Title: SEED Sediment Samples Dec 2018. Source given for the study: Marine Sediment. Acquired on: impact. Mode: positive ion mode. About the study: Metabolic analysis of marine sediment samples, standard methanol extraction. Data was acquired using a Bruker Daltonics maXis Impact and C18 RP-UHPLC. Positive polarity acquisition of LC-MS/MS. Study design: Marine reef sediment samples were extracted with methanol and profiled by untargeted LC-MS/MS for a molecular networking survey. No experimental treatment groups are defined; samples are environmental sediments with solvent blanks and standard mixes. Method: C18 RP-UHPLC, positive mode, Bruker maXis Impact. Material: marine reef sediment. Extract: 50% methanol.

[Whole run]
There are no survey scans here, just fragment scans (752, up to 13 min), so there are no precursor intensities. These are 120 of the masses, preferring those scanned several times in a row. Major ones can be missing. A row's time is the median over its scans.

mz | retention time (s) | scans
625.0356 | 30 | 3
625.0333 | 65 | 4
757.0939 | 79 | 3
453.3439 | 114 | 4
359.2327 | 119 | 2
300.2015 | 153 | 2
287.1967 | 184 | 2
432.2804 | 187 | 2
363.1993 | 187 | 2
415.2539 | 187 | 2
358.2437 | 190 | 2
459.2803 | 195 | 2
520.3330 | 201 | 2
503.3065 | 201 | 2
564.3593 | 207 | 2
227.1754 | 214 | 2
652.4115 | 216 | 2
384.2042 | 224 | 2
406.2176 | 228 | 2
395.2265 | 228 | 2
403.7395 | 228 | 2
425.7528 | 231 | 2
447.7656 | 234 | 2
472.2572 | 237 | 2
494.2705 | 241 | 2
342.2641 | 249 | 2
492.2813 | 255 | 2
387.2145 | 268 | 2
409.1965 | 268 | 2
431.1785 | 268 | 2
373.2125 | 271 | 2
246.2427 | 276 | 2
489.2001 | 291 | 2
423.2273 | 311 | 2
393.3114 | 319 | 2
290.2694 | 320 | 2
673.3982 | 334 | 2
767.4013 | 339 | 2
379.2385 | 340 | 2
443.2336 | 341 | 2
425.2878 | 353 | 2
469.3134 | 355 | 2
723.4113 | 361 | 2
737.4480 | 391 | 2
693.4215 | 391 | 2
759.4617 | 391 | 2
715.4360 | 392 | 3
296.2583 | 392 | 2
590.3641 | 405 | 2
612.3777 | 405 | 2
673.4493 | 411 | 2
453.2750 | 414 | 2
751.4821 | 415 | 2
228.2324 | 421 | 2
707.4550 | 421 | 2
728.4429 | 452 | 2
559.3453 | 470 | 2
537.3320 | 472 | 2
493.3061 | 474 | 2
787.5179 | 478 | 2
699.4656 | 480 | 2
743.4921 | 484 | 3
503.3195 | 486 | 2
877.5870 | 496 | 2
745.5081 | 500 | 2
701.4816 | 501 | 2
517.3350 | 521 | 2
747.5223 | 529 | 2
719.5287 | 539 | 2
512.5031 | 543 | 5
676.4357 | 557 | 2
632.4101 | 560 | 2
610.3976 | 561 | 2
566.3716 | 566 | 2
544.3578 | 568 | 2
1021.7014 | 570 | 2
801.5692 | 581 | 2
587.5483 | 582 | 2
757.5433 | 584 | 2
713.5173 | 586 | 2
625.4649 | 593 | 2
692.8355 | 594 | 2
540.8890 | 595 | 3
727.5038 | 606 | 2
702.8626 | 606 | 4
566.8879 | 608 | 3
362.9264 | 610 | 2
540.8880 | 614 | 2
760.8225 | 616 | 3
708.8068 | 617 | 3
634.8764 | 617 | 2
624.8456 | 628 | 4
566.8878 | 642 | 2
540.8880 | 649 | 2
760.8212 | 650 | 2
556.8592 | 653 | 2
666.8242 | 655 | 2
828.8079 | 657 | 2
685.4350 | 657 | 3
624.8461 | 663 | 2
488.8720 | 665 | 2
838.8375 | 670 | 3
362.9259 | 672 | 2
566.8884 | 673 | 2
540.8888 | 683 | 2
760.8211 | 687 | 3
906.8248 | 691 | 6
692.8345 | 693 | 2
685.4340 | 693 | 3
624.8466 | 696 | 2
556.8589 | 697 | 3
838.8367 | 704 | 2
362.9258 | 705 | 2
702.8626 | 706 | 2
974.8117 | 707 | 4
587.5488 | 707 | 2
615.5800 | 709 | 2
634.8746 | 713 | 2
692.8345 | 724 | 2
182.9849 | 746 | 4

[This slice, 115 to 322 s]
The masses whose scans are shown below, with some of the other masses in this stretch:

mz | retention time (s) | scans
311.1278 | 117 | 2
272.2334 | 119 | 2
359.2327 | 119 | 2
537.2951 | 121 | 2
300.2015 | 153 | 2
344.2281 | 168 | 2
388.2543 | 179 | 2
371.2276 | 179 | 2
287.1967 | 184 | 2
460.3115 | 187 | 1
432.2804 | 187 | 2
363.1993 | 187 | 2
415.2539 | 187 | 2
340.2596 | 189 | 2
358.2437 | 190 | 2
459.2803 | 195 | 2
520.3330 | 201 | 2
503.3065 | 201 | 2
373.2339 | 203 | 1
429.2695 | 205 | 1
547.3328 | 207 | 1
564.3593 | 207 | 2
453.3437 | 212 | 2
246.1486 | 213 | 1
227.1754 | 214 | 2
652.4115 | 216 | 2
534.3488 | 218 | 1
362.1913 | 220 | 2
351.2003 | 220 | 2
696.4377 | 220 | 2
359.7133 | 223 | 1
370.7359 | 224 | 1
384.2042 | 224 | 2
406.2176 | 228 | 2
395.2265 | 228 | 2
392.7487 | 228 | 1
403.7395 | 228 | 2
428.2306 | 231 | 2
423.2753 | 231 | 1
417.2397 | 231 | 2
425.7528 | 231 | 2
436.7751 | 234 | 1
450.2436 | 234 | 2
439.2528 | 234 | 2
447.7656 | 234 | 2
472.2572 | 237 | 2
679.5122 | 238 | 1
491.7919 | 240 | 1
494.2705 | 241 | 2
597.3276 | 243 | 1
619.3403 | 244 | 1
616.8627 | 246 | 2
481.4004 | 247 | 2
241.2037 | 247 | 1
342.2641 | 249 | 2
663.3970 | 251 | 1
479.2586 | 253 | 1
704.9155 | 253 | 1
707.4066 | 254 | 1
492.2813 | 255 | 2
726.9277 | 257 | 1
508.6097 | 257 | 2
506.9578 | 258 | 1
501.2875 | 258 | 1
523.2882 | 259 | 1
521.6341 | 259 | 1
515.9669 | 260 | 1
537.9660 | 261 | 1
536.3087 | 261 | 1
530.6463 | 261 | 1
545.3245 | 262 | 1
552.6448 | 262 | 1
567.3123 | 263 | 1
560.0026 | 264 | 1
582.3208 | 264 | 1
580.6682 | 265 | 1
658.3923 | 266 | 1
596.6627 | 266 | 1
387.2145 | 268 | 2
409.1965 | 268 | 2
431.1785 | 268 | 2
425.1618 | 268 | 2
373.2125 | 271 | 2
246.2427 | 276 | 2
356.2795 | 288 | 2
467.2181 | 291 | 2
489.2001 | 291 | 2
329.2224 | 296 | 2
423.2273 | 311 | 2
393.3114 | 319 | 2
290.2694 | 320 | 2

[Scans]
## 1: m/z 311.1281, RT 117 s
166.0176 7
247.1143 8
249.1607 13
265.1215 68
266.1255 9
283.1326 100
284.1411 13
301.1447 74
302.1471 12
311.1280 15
Ion formula probably C19H19O4+.
Peak formulas, by exact mass: m/z 265.1215 C18H17O2+ (CH2O2 lost); m/z 283.1326 C18H19O3+ (CO lost); m/z 311.1280 C19H19O4+ (precursor)

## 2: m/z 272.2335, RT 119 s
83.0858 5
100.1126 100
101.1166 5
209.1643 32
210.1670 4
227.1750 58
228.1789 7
Losses from the precursor: C2H7N to 227.1750. Ranked ion formulas (unconfirmed): C14H30N3O2+, score 0.78. Top candidate: [M+H]+ of C14H29N3O2. If C14H30N3O2+: assigned ions: 227.1750 C12H23N2O2+, 209.1643 C12H21N2O+, 100.1126 C6H14N+, 83.0858 C6H11+.

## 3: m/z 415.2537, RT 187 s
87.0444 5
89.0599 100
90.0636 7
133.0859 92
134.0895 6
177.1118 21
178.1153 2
Nonaethylene glycol, C18H38O10, [M+H]+, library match (level 2). SMILES OCCOCCOCCOCCOCCOCCOCCOCCOCCO.
Peak formulas, by exact mass: m/z 87.0444 C4H7O2+; m/z 89.0599 C4H9O2+; m/z 133.0859 C6H13O3+; m/z 177.1118 C8H17O4+

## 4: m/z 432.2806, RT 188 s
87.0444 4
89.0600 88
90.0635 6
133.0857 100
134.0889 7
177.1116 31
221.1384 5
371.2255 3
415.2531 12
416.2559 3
Comes out with scan 3, and together they fit one molecule, C18H38O10, as [M+H]+ there and [M+NH4]+ here. Likely Nonaethylene glycol, OCCOCCOCCOCCOCCOCCOCCOCCOCCO (C18H38O10, [M+NH4]+).
Peak formulas, by exact mass: m/z 87.0444 C4H7O2+; m/z 89.0600 C4H9O2+; m/z 133.0857 C6H13O3+; m/z 177.1116 C8H17O4+; m/z 221.1384 C10H21O5+; m/z 415.2531 C18H39O10+ (NH3 lost)
Ranked candidates for C18H38O10 [M+NH4]+: Nonaethylene glycol, OCCOCCOCCOCCOCCOCCOCCOCCOCCO (0.88); something else (0.12)

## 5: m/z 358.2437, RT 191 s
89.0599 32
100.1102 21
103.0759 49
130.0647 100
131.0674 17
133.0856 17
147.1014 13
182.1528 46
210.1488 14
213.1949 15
Composition C15H36NO8+; not identified further. A better scan would help confirm this.
Peak formulas, by exact mass: m/z 89.0599 C4H9O2+; m/z 103.0759 C5H11O2+; m/z 133.0856 C6H13O3+; m/z 147.1014 C7H15O3+; m/z 210.1488 C12H20NO2+

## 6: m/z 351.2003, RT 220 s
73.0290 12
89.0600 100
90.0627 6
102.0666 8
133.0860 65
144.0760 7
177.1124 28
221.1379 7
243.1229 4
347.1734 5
By mass alone: 133.0860 C6H13O3+, 89.0600 C4H9O2+. Often a marker: 133.0860 (polyethylene glycol unit), 89.0600 (polyethylene glycol unit); isomers are possible. Ranked ion formulas (unconfirmed): C16H31O8+, score 0.21.

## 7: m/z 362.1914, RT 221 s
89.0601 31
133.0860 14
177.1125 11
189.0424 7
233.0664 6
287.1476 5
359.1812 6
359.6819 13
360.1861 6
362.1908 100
By mass alone: 133.0860 C6H13O3+, 89.0601 C4H9O2+. Often a marker: 133.0860 (polyethylene glycol unit), 89.0601 (polyethylene glycol unit); isomers are possible.

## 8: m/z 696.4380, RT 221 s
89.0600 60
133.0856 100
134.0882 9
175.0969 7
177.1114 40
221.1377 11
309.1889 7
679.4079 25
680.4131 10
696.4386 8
Likely HO-PEG15-OH, OCCOCCOCCOCCOCCOCCOCCOCCOCCOCCOCCOCCOCCOCCOCCO (C30H62O16, [M+NH4]+).
Peak formulas, by exact mass: m/z 89.0600 C4H9O2+; m/z 133.0856 C6H13O3+; m/z 175.0969 C8H15O4+; m/z 177.1114 C8H17O4+; m/z 221.1377 C10H21O5+; m/z 696.4386 C30H66NO16+ (precursor)
Ranked candidates for C30H62O16 [M+NH4]+: HO-PEG15-OH, OCCOCCOCCOCCOCCOCCOCCOCCOCCOCCOCCOCCOCCOCCOCCO (0.76); something else (0.24)

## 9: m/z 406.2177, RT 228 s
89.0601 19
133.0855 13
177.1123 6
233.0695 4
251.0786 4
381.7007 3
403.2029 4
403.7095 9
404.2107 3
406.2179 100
By mass alone: 133.0855 C6H13O3+, 89.0601 C4H9O2+. Often a marker: 133.0855 (polyethylene glycol unit), 89.0601 (polyethylene glycol unit); isomers are possible.

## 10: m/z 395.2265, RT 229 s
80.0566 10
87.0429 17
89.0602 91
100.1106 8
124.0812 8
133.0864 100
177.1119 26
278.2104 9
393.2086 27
Likely magnesium adduct ion: MgC18H33N3O5+.

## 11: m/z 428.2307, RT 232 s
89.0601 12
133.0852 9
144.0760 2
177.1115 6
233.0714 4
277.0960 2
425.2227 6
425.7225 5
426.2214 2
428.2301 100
By mass alone: 89.0601 C4H9O2+. Often a marker: 89.0601 (polyethylene glycol unit); isomers are possible.

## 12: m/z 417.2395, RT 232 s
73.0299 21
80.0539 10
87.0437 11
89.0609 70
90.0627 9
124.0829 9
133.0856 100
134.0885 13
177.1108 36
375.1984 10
Likely magnesium adduct ion: MgC13H37N4O9+.

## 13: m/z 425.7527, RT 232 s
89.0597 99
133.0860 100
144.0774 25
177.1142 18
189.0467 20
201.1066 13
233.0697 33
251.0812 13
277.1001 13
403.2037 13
By mass alone: 133.0860 C6H13O3+, 89.0597 C4H9O2+. Often a marker: 133.0860 (polyethylene glycol unit), 89.0597 (polyethylene glycol unit); isomers are possible.

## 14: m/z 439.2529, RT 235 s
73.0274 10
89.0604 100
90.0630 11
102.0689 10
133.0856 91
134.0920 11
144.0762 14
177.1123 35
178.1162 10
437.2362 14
By mass alone: 144.0762 C5H10N3O2+, 133.0856 C6H13O3+. Often a marker: 133.0856 (polyethylene glycol unit); isomers are possible.

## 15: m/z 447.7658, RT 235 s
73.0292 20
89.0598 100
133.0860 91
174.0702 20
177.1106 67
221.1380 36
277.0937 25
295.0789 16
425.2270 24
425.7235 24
By mass alone: 133.0860 C6H13O3+, 89.0598 C4H9O2+. Often a marker: 133.0860 (polyethylene glycol unit), 89.0598 (polyethylene glycol unit); isomers are possible.

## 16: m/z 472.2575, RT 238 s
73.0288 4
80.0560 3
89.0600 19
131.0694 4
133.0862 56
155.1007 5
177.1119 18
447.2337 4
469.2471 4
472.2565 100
By mass alone: 133.0862 C6H13O3+, 89.0600 C4H9O2+, 73.0288 C3H5O2+. Often a marker: 133.0862 (polyethylene glycol unit), 89.0600 (polyethylene glycol unit); isomers are possible.

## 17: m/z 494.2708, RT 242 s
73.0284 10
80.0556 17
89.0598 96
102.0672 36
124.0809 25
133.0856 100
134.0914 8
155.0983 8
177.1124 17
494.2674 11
By mass alone: 133.0856 C6H13O3+, 89.0598 C4H9O2+, 73.0284 C3H5O2+. Often a marker: 133.0856 (polyethylene glycol unit), 89.0598 (polyethylene glycol unit); isomers are possible. Ranked ion formulas (unconfirmed): C21H40N3O10+, score 0.19.

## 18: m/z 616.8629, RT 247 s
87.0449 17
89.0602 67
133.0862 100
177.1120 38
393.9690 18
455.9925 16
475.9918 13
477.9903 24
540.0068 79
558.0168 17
By mass alone: 133.0862 C6H13O3+, 89.0602 C4H9O2+. Often a marker: 133.0862 (polyethylene glycol unit), 89.0602 (polyethylene glycol unit); isomers are possible.

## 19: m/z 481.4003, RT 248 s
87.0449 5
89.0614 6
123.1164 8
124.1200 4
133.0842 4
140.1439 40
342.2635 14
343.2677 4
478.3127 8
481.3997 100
Likely formula C28H52N2O4 ([M+H]+, ion C28H53N2O4+).
Peak formulas, by exact mass: m/z 87.0449 C4H7O2+; m/z 123.1164 C9H15+; m/z 140.1439 C9H18N+; m/z 342.2635 C19H36NO4+; m/z 481.3997 C28H53N2O4+ (precursor)
Ranked candidates for C28H52N2O4 [M+H]+: Bis(2,2,6,6-tetramethyl-4-piperidyl)sebacate, CC1(C)CC(OC(=O)CCCCCCCCC(=O)OC2CC(C)(C)NC(C)(C)C2)CC(C)(C)N1 (0.22); CC1(C)CC(OC(=O)C(CCCCCCCC(=O)O)C2CC(C)(C)NC(C)(C)C2)CC(C)(C)N1 (0.05); CCCCCCCC(C(=O)OC1CC(C)(C)NC(C)(C)C1)C(=O)OC1CC(C)(C)NC(C)(C)C1 (0.05); CC1(C)CC(OC(=O)C(C)(C)CCC(C)(C)C(=O)OC2CC(C)(C)NC(C)(C)C2)CC(C)(C)N1 (0.04); something else (0.64)

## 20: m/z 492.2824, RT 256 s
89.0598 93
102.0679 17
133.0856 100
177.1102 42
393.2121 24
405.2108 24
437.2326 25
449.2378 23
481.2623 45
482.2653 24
By mass alone: 133.0856 C6H13O3+, 89.0598 C4H9O2+. Often a marker: 133.0856 (polyethylene glycol unit), 89.0598 (polyethylene glycol unit); isomers are possible.

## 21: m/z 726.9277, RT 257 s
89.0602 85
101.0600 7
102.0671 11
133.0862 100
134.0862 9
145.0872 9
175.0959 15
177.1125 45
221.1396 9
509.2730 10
By mass alone: 133.0862 C6H13O3+, 101.0600 C5H9O2+, 89.0602 C4H9O2+. Often a marker: 133.0862 (polyethylene glycol unit), 89.0602 (polyethylene glycol unit); isomers are possible.

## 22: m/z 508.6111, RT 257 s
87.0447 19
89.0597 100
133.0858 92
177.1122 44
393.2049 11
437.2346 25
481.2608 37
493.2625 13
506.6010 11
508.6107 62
By mass alone: 133.0858 C6H13O3+, 89.0597 C4H9O2+. Often a marker: 133.0858 (polyethylene glycol unit), 89.0597 (polyethylene glycol unit); isomers are possible.

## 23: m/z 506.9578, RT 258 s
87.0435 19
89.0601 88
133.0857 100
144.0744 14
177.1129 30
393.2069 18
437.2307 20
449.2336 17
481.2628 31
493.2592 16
By mass alone: 133.0857 C6H13O3+, 89.0601 C4H9O2+, 87.0435 C4H7O2+. Often a marker: 133.0857 (polyethylene glycol unit), 89.0601 (polyethylene glycol unit); isomers are possible.

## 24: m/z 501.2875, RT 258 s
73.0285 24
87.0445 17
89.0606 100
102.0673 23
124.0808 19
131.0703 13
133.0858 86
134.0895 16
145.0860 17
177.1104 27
By mass alone: 145.0860 C7H13O3+, 133.0858 C6H13O3+, 131.0703 C6H11O3+, 87.0445 C4H7O2+, 73.0285 C3H5O2+. Often a marker: 133.0858 (polyethylene glycol unit); isomers are possible.

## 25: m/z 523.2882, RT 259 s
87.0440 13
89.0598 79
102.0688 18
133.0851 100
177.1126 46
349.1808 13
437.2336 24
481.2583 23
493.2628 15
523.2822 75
By mass alone: 89.0598 C4H9O2+, 87.0440 C4H7O2+. Often a marker: 89.0598 (polyethylene glycol unit); isomers are possible.

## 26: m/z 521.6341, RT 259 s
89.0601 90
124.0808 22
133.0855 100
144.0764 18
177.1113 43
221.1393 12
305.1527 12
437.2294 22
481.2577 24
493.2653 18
By mass alone: 144.0764 C5H10N3O2+, 133.0855 C6H13O3+, 89.0601 C4H9O2+. Often a marker: 133.0855 (polyethylene glycol unit), 89.0601 (polyethylene glycol unit); isomers are possible.

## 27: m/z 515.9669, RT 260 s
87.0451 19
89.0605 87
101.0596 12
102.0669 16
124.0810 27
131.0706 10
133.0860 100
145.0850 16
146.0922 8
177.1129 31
By mass alone: 146.0922 C5H12N3O2+, 133.0860 C6H13O3+, 131.0706 C6H11O3+, 101.0596 C5H9O2+. Often a marker: 133.0860 (polyethylene glycol unit); isomers are possible.

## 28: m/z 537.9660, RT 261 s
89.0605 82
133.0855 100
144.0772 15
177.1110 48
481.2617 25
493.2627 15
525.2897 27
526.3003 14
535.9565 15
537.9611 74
By mass alone: 133.0855 C6H13O3+. Often a marker: 133.0855 (polyethylene glycol unit); isomers are possible.

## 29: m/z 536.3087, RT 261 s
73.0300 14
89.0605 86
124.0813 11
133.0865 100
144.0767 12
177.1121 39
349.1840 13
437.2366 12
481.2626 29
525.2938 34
By mass alone: 144.0767 C5H10N3O2+.

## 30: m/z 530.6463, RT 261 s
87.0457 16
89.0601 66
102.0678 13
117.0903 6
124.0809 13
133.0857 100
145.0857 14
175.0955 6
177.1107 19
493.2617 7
By mass alone: 145.0857 C7H13O3+, 133.0857 C6H13O3+, 89.0601 C4H9O2+. Often a marker: 133.0857 (polyethylene glycol unit), 89.0601 (polyethylene glycol unit); isomers are possible.

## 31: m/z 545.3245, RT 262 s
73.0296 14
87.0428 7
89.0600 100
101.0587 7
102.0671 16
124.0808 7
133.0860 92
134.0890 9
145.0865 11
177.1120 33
By mass alone: 145.0865 C7H13O3+, 133.0860 C6H13O3+, 89.0600 C4H9O2+. Often a marker: 133.0860 (polyethylene glycol unit), 89.0600 (polyethylene glycol unit); isomers are possible.

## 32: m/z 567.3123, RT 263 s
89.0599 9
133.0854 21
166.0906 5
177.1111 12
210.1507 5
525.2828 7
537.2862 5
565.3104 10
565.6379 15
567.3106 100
By mass alone: 89.0599 C4H9O2+. Often a marker: 89.0599 (polyethylene glycol unit); isomers are possible.

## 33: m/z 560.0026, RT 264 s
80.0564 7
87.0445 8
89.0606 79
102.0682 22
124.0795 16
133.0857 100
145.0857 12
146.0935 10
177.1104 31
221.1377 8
By mass alone: 145.0857 C7H13O3+, 133.0857 C6H13O3+, 87.0445 C4H7O2+. Often a marker: 133.0857 (polyethylene glycol unit); isomers are possible.

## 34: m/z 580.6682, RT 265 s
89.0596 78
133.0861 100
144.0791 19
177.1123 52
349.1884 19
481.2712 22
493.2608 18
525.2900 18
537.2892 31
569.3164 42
By mass alone: 133.0861 C6H13O3+, 89.0596 C4H9O2+. Often a marker: 133.0861 (polyethylene glycol unit), 89.0596 (polyethylene glycol unit); isomers are possible.

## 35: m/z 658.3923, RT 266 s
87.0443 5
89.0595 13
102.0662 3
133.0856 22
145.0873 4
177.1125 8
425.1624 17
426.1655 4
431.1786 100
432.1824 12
By mass alone: 133.0856 C6H13O3+, 89.0595 C4H9O2+. Often a marker: 133.0856 (polyethylene glycol unit); isomers are possible.

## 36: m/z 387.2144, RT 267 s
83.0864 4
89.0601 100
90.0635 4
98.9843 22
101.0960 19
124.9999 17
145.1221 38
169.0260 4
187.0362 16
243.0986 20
Likely bis[2-(2-butoxyethoxy)ethyl] hydrogen phosphate, CCCCOCCOCCOP(=O)(O)OCCOCCOCCCC (C16H35O8P, [M+H]+).
Peak formulas, by exact mass: m/z 89.0601 C4H9O2+; m/z 98.9843 H4O4P+; m/z 101.0960 C6H13O+; m/z 124.9999 C2H6O4P+; m/z 145.1221 C8H17O2+; m/z 187.0362 C4H12O6P+; m/z 243.0986 C8H20O6P+
Ranked candidates for C16H35O8P [M+H]+: bis[2-(2-butoxyethoxy)ethyl] hydrogen phosphate, CCCCOCCOCCOP(=O)(O)OCCOCCOCCCC (0.70); something else (0.30)

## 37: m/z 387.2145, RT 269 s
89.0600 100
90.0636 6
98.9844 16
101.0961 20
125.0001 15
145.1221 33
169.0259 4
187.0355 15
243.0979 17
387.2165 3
Likely bis[2-(2-butoxyethoxy)ethyl] hydrogen phosphate, CCCCOCCOCCOP(=O)(O)OCCOCCOCCCC (C16H35O8P, [M+H]+).
Peak formulas, by exact mass: m/z 89.0600 C4H9O2+; m/z 98.9844 H4O4P+; m/z 101.0961 C6H13O+; m/z 125.0001 C2H6O4P+; m/z 145.1221 C8H17O2+; m/z 169.0259 C4H10O5P+; m/z 387.2165 C16H36O8P+ (precursor)
Ranked candidates for C16H35O8P [M+H]+: bis[2-(2-butoxyethoxy)ethyl] hydrogen phosphate, CCCCOCCOCCOP(=O)(O)OCCOCCOCCCC (0.70); something else (0.30)

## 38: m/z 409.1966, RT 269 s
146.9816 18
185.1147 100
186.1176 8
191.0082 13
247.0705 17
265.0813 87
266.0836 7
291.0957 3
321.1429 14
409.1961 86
Elutes with scan 36, and the two masses fit one molecule, C16H35O8P, as [M+H]+ there and [M+Na]+ here. Tentatively bis[2-(2-butoxyethoxy)ethyl] hydrogen phosphate, CCCCOCCOCCOP(=O)(O)OCCOCCOCCCC (C16H35O8P, [M+Na]+).
Peak formulas, by exact mass: m/z 146.9816 C2H5NaO4P+; m/z 185.1147 C8H18NaO3+; m/z 191.0082 C4H9NaO5P+; m/z 247.0705 C8H17NaO5P+; m/z 265.0813 C8H19NaO6P+; m/z 321.1429 C12H27NaO6P+ (C4H8O2 lost); m/z 409.1961 C16H35NaO8P+ (precursor)
Ranked candidates for C16H35O8P [M+Na]+: bis[2-(2-butoxyethoxy)ethyl] hydrogen phosphate, CCCCOCCOCCOP(=O)(O)OCCOCCOCCCC (0.69); something else (0.31)

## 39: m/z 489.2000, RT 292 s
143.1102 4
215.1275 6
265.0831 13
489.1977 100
Ion formula probably C26H30N2NaO6+. A better scan would help confirm this.
Peak formulas, by exact mass: m/z 215.1275 C11H19O4+; m/z 265.0831 C15H14NaO3+; m/z 489.1977 C26H30N2NaO6+ (precursor)

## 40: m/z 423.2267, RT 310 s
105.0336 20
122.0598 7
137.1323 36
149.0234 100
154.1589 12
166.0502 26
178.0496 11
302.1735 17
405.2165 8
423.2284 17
Likely formula C25H30N2O4 ([M+H]+, ion C25H31N2O4+). Likely class: Benzene and substituted derivatives.
Peak formulas, by exact mass: m/z 105.0336 C7H5O+; m/z 122.0598 C7H8NO+; m/z 137.1323 C10H17+; m/z 149.0234 C8H5O3+; m/z 154.1589 C10H20N+; m/z 166.0502 C8H8NO3+; m/z 178.0496 C9H8NO3+; m/z 405.2165 C25H29N2O3+ (H2O lost); m/z 423.2284 C25H31N2O4+ (precursor)

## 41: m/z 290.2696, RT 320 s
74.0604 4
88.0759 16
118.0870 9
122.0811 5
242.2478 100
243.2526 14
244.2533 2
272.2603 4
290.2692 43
Likely formula C16H35NO3 ([M+H]+, ion C16H36NO3+).
Peak formulas, by exact mass: m/z 88.0759 C4H10NO+; m/z 118.0870 C5H12NO2+; m/z 122.0811 C4H12NO3+; m/z 242.2478 C15H32NO+ (CH4O2 lost); m/z 290.2692 C16H36NO3+ (precursor)
Ranked candidates for C16H35NO3 [M+H]+: N,N-bis(2-hydroxyethyl)dodecan-1-amine oxide, CCCCCCCCCCCC[N+]([O-])(CCO)CCO (0.46); something else (0.54)

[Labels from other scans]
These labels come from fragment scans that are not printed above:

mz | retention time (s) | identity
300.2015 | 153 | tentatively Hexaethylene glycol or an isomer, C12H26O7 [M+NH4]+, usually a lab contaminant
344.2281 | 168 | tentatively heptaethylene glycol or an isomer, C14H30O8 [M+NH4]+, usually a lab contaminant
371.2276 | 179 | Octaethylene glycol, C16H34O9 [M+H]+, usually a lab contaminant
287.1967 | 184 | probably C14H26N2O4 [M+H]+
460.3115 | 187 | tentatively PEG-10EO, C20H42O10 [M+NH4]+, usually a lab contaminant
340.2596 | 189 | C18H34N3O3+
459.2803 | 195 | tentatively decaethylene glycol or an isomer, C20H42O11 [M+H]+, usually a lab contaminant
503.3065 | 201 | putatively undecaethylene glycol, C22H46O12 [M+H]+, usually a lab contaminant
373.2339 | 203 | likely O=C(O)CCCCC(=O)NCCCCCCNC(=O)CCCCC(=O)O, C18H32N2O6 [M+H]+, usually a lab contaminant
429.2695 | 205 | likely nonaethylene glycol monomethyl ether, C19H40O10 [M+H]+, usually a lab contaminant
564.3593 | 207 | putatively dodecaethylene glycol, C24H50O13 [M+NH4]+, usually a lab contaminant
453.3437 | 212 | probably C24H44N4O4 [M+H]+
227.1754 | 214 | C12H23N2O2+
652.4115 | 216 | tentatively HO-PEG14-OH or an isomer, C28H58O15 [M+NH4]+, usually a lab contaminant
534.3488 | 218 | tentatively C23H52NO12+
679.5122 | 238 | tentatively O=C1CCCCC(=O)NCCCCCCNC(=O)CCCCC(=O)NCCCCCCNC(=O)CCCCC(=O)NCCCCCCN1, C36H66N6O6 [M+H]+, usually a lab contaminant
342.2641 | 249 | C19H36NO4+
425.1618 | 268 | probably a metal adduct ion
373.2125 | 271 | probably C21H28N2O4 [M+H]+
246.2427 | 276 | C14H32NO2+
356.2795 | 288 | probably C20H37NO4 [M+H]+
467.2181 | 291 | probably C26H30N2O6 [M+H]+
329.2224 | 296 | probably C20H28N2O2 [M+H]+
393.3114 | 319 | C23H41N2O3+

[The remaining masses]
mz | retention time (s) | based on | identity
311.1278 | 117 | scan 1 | tentatively C19H19O4+
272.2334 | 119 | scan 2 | no label
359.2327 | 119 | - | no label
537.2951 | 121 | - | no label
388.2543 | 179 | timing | probably [M+NH4]+ of the molecule that gives 371.2276 (Octaethylene glycol), usually a lab contaminant
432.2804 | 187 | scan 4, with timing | probably [M+NH4]+ of the molecule that gives 415.2539 (putatively Nonaethylene glycol), usually a lab contaminant
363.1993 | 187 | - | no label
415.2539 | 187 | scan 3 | putatively Nonaethylene glycol, C18H38O10 [M+H]+, usually a lab contaminant
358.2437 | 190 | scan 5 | probably C15H36NO8+
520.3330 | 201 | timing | probably [M+NH4]+ of the molecule that gives 503.3065 (putatively undecaethylene glycol), usually a lab contaminant
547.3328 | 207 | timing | probably [M+H]+ of the molecule that gives 564.3593 (putatively dodecaethylene glycol), usually a lab contaminant
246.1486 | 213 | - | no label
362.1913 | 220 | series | likely a PEG-type polymer or detergent, in a series with steps of C2H4O
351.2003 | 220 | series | likely a PEG-type polymer or detergent, in a series with steps of C2H4O
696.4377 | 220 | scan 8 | likely HO-PEG15-OH, C30H62O16 [M+NH4]+, usually a lab contaminant
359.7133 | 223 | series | likely a PEG-type polymer or detergent, in a series with steps of C2H4O
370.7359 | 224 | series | likely a PEG-type polymer or detergent, in a series with steps of C2H4O
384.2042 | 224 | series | likely a PEG-type polymer or detergent, in a series with steps of C2H4O
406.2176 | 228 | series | likely a PEG-type polymer or detergent, in a series with steps of C2H4O
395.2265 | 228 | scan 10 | probably a magnesium adduct ion, in a PEG-type series, so probably a contaminant
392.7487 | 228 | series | likely a PEG-type polymer or detergent, in a series with steps of C2H4O
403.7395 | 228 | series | likely a PEG-type polymer or detergent, in a series with steps of C2H4O
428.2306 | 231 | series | likely a PEG-type polymer or detergent, in a series with steps of C2H4O
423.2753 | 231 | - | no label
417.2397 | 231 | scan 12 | probably a magnesium adduct ion, in a PEG-type series, so probably a contaminant
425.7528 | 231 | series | likely a PEG-type polymer or detergent, in a series with steps of C2H4O
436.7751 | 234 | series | likely a PEG-type polymer or detergent, in a series with steps of C2H4O
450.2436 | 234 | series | likely a PEG-type polymer or detergent, in a series with steps of C2H4O
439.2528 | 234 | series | likely a PEG-type polymer or detergent, in a series with steps of C2H4O
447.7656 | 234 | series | likely a PEG-type polymer or detergent, in a series with steps of C2H4O
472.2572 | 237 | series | likely a PEG-type polymer or detergent, in a series with steps of C2H4O
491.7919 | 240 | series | likely a PEG-type polymer or detergent, in a series with steps of C2H4O
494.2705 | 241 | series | likely a PEG-type polymer or detergent, in a series with steps of C2H4O
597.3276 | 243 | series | likely a PEG-type polymer or detergent, in a series with steps of C2H4O
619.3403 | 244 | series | likely a PEG-type polymer or detergent, in a series with steps of C2H4O
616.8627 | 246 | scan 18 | no label
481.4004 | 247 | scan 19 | probably C28H52N2O4 [M+H]+
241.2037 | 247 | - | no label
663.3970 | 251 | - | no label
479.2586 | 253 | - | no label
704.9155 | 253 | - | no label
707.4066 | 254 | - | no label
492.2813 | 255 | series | likely a PEG-type polymer or detergent, in a series with steps of C2H4O
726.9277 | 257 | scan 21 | no label
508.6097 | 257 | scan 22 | no label
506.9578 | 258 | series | likely a PEG-type polymer or detergent, in a series with steps of C2H4O
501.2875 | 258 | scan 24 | no label
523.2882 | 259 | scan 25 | no label
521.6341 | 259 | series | likely a PEG-type polymer or detergent, in a series with steps of C2H4O
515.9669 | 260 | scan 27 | no label
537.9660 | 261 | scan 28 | no label
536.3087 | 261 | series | likely a PEG-type polymer or detergent, in a series with steps of C2H4O
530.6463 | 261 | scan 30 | no label
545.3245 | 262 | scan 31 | no label
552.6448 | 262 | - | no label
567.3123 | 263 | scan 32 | no label
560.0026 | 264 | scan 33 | no label
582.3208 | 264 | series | likely a PEG-type polymer or detergent, in a series with steps of C2H4O
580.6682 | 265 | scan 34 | no label
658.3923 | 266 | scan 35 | no label
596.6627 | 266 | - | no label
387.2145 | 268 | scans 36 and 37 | likely bis[2-(2-butoxyethoxy)ethyl] hydrogen phosphate, C16H35O8P [M+H]+, usually a lab contaminant
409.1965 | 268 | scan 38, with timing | probably [M+Na]+ of the molecule that gives 387.2145 (C16H35O8P), usually a lab contaminant
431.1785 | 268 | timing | probably [M+2Na-H]+ of the molecule that gives 387.2145 (C16H35O8P), usually a lab contaminant
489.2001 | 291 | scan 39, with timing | probably [M+Na]+ of the molecule that gives 467.2181 (C26H30N2O6)
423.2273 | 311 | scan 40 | probably C25H30N2O4 [M+H]+
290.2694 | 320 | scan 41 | probably C16H35NO3 [M+H]+

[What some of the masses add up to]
- At 179 s, 2 masses probably come from one molecule, Octaethylene glycol (C16H34O9), usually a lab contaminant: 371.2276 [M+H]+ and 388.2543 [M+NH4]+.
- At 187 s, 2 masses probably come from one molecule, putatively Nonaethylene glycol (C18H38O10), usually a lab contaminant: 415.2539 [M+H]+ and 432.2804 [M+NH4]+.
- At 201 s, 2 masses probably come from one molecule, putatively undecaethylene glycol (C22H46O12), usually a lab contaminant: 503.3065 [M+H]+ and 520.3330 [M+NH4]+.
- At 207 s, 2 masses probably come from one molecule, putatively dodecaethylene glycol (C24H50O13), usually a lab contaminant: 564.3593 [M+NH4]+ and 547.3328 [M+H]+.
- At 268 s, 3 masses probably come from one molecule, likely bis[2-(2-butoxyethoxy)ethyl] hydrogen phosphate (C16H35O8P), usually a lab contaminant: 387.2145 [M+H]+, 409.1965 [M+Na]+ and 431.1785 [M+2Na-H]+.
- At 291 s, 2 masses probably come from one molecule, C26H30N2O6: 467.2181 [M+H]+ and 489.2001 [M+Na]+.